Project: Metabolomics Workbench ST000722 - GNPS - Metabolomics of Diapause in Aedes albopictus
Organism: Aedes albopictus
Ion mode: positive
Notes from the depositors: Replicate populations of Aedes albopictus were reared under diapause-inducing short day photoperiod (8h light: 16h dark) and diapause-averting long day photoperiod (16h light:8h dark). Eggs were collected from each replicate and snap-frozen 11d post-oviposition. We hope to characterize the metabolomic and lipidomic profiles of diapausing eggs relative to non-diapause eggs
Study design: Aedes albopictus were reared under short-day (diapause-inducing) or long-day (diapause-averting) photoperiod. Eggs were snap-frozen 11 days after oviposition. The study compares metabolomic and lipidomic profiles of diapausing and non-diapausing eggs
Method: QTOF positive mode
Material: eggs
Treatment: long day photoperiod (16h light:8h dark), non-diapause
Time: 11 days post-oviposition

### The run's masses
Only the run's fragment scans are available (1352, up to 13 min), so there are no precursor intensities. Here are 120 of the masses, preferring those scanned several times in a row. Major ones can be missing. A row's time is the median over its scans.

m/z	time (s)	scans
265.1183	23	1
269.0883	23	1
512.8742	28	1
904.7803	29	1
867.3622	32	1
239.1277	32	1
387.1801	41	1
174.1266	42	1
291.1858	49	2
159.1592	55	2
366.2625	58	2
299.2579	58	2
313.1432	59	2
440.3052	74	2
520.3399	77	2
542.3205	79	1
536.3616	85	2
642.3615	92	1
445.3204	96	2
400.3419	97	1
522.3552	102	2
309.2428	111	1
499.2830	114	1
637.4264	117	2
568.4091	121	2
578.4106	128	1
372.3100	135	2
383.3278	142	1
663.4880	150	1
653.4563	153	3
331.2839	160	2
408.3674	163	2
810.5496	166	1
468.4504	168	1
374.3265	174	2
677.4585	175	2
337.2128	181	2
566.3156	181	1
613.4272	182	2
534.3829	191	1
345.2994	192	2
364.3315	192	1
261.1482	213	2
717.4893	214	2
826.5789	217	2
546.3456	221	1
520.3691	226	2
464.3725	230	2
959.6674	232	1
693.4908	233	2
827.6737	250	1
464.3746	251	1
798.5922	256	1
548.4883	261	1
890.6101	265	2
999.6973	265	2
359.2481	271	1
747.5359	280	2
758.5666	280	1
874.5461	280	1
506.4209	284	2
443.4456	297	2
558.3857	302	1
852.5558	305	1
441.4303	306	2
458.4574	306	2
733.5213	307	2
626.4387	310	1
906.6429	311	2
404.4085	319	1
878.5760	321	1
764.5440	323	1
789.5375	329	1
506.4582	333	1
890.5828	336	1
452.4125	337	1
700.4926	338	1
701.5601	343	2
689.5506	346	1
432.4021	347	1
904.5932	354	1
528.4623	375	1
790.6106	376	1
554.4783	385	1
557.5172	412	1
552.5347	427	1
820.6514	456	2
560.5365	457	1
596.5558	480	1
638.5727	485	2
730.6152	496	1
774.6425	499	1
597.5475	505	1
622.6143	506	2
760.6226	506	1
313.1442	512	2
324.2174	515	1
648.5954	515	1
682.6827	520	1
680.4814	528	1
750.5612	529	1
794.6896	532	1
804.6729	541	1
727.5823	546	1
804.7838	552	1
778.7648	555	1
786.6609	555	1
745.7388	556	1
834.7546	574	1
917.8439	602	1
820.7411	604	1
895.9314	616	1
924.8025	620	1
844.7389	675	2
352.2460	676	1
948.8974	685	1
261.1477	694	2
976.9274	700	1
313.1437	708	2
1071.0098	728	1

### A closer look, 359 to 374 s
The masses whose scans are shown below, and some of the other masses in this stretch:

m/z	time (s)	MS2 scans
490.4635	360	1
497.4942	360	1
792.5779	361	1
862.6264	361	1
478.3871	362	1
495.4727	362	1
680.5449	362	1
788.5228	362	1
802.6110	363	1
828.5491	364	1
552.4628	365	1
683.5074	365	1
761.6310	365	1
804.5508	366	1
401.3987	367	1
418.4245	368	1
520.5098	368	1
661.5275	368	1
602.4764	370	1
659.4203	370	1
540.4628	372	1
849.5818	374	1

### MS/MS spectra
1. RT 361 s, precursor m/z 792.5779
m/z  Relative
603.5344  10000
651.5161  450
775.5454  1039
Fragments are those of a phosphatidylglycerol (or its isomer BMP). Mass fits PG 36:2, C42H79O10P, as [M+NH4]+. Only the total of carbons and double bonds is known.
Assigned peaks:
  m/z 775.5454 C42H80O10P+
  m/z 651.5161 C39H71O7+
  m/z 603.5344 C39H71O4+

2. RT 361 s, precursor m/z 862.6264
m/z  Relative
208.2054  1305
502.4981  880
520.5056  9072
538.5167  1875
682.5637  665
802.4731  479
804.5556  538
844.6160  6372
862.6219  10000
Tentative: Hex2Cer 34:1;O2 (C46H87NO13, [M+H]+). (dihexosylceramide).
Assigned peaks:
  m/z 862.6219 C46H88NO13+ (precursor)
  m/z 682.5637 C40H76NO7+
  m/z 538.5167 C34H68NO3+
  m/z 520.5056 C34H66NO2+
  m/z 502.4981 C34H64NO+

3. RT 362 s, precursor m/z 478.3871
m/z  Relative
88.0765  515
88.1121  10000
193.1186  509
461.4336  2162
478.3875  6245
Ranked ion formulas (unconfirmed): C29H52NO4+ 0.20. By mass alone: 88.1121 C5H14N+, 88.0765 C4H10NO+.

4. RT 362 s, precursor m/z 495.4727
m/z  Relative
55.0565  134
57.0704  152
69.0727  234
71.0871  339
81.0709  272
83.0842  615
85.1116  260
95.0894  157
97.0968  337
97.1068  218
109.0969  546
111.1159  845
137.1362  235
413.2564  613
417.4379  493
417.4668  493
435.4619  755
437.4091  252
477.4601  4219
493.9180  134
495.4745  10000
Neutral losses: H2O to 477.4601. By mass alone: 111.1159 C8H15+, 83.0842 C6H11+.

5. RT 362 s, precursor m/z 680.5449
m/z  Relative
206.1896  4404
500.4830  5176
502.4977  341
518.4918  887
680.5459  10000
Probably HexCer 34:2;O2, C40H75NO8, as [M+H-H2O]+. Confidence 0.71.
Assigned peaks:
  m/z 680.5459 C40H74NO7+ (precursor)
  m/z 518.4918 C34H64NO2+
  m/z 502.4977 C34H64NO+
  m/z 500.4830 C34H62NO+
  m/z 206.1896 C14H24N+

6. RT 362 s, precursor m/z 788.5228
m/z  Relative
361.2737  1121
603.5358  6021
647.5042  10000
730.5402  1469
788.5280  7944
Level 3: PE 40:8 | C45H74NO8P | [M+H]+.
Assigned peaks:
  m/z 788.5280 C45H75NO8P+ (precursor)
  m/z 647.5042 C43H67O4+
  m/z 603.5358 C39H71O4+
  m/z 361.2737 C23H37O3+

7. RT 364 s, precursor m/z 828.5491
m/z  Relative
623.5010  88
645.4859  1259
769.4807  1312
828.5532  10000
Ion C46H80NNaO8P+, likely [M+Na]+ of C46H80NO8P; structure open. Confidence 0.92. Class: Glycerophospholipids.
Assigned peaks:
  m/z 828.5532 C46H80NNaO8P+ (precursor)
  m/z 769.4807 C43H71NaO8P+

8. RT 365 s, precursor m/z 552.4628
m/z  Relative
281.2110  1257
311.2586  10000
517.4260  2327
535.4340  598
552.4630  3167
Lipid: DG 14:2_16:1 (C33H58O5, [M+NH4]+).
Assigned peaks:
  m/z 552.4630 C33H62NO5+ (precursor)
  m/z 535.4340 C33H59O5+
  m/z 517.4260 C33H57O4+
  m/z 311.2586 C19H35O3+
  m/z 281.2110 C17H29O3+

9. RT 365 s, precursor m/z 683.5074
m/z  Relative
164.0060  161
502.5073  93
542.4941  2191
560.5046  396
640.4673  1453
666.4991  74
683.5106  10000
A weak lead: PE-Cer 34:1;O2, C36H73N2O6P, [M+Na]+. Confidence 0.58.
Assigned peaks:
  m/z 683.5106 C36H73N2NaO6P+ (precursor)
  m/z 640.4673 C34H68NNaO6P+

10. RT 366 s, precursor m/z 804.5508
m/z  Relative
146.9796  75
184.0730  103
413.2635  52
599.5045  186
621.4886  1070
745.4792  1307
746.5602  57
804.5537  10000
Ion C44H80NNaO8P+, likely [M+Na]+ of C44H80NO8P; structure open. Confidence 0.74. Class: Glycerophospholipids.
Assigned peaks:
  m/z 804.5537 C44H80NNaO8P+ (precursor)
  m/z 745.4792 C41H71NaO8P+
  m/z 599.5045 C39H67O4+

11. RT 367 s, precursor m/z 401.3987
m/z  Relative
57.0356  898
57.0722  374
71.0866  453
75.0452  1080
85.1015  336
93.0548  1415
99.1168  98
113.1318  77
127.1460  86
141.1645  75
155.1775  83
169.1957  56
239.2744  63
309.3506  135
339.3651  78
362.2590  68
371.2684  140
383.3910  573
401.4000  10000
Ion formula C25H53O3+; adduct and structure open. Another ion of the same compound would help confirm this.

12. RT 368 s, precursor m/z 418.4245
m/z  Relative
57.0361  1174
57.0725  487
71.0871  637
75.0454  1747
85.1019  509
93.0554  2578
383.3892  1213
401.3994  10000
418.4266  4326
A weak lead: MG O-22:0, C25H52O3, [M+NH4]+. Confidence 0.68.
Assigned peaks:
  m/z 418.4266 C25H56NO3+ (precursor)
  m/z 401.3994 C25H53O3+
  m/z 383.3892 C25H51O2+
  m/z 93.0554 C3H9O3+
  m/z 85.1019 C6H13+

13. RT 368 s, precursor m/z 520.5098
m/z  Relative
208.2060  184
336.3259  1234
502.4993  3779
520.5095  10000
Level 4: C34H66NO2+.
Assigned peaks:
  m/z 520.5095 C34H66NO2+ (precursor)
  m/z 502.4993 C34H64NO+
  m/z 336.3259 C22H42NO+
  m/z 208.2060 C14H26N+

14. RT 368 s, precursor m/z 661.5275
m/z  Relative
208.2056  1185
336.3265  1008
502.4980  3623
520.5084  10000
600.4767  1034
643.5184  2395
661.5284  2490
Appears at about the same time as scan 9, and the two masses fit one molecule, C36H73N2O6P, as [M+Na]+ there and [M+H]+ here. A weak lead: PE-Cer 34:1;O2, C36H73N2O6P, [M+H]+. Confidence 0.56.
Assigned peaks:
  m/z 661.5284 C36H74N2O6P+ (precursor)
  m/z 643.5184 C36H72N2O5P+
  m/z 600.4767 C34H67NO5P+
  m/z 520.5084 C34H66NO2+
  m/z 502.4980 C34H64NO+
  m/z 336.3265 C22H42NO+
  m/z 208.2056 C14H26N+

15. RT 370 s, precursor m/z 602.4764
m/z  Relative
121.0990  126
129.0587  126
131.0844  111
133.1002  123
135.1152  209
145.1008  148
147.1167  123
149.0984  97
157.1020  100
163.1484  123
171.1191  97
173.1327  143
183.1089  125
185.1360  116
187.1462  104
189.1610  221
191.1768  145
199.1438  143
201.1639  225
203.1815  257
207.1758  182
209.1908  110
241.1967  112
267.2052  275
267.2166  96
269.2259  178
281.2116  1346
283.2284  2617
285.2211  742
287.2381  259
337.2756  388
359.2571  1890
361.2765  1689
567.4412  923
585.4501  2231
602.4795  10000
Ion formula C37H64NO5+; adduct and structure open. Confidence 0.96. Class: Glycerolipids.
Assigned peaks:
  m/z 602.4795 C37H64NO5+ (precursor)
  m/z 585.4501 C37H61O5+
  m/z 567.4412 C37H59O4+
  m/z 359.2571 C23H35O3+
  m/z 337.2756 C24H35N+•
  m/z 287.2381 C20H31O+
  m/z 285.2211 C20H29O+
  m/z 283.2284 C20H29N+•
  m/z 281.2116 C17H29O3+
  m/z 269.2259 C20H29+
  m/z 209.1908 C14H25O+
  m/z 201.1639 C15H21+
  m/z 173.1327 C13H17+
  m/z 163.1484 C12H19+
  m/z 147.1167 C11H15+
  m/z 145.1008 C11H13+
  m/z 133.1002 C10H13+
  m/z 131.0844 C10H11+

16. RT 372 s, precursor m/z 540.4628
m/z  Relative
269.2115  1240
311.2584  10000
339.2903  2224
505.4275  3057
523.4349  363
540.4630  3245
Level 3: DG 13:1_16:1 | C32H58O5 | [M+NH4]+. Chain lengths come from the fragments; sn-positions and double-bond positions are open.
Assigned peaks:
  m/z 540.4630 C32H62NO5+ (precursor)
  m/z 505.4275 C32H57O4+
  m/z 339.2903 C21H39O3+
  m/z 311.2584 C19H35O3+
  m/z 269.2115 C16H29O3+

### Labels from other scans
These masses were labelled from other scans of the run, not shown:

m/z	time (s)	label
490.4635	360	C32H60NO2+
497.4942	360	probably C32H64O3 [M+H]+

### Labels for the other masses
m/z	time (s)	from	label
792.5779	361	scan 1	PG 36:2 or its isomer BMP, C42H79O10P [M+NH4]+
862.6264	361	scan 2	tentatively Hex2Cer 34:1;O2 or an isomer, C46H87NO13 [M+H]+
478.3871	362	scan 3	unknown
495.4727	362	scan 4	unknown
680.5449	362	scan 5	likely HexCer 34:2;O2, C40H75NO8 [M+H-H2O]+
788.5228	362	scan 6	PE 40:8, C45H74NO8P [M+H]+
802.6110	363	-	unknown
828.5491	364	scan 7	probably C46H80NO8P [M+Na]+
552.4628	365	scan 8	DG 14:2_16:1, C33H58O5 [M+NH4]+
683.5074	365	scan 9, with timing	probably [M+Na]+ of the molecule that gives 661.5275 (tentatively PE-Cer 34:1;O2)
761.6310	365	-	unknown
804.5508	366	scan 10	probably C44H80NO8P [M+Na]+
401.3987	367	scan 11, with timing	probably [M+H]+ of the molecule that gives 418.4245 (tentatively MG O-22:0)
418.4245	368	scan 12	tentatively MG O-22:0, C25H52O3 [M+NH4]+
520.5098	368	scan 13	C34H66NO2+
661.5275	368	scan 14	tentatively PE-Cer 34:1;O2, C36H73N2O6P [M+H]+
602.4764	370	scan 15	C37H64NO5+
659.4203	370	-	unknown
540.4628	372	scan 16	DG 13:1_16:1, C32H58O5 [M+NH4]+
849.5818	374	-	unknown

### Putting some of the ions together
- At 368 s, 2 masses probably come from one molecule, tentatively MG O-22:0 (C25H52O3): 418.4245 [M+NH4]+ and 401.3987 [M+H]+.
- At 368 s, 2 masses probably come from one molecule, tentatively PE-Cer 34:1;O2 (C36H73N2O6P): 661.5275 [M+H]+ and 683.5074 [M+Na]+.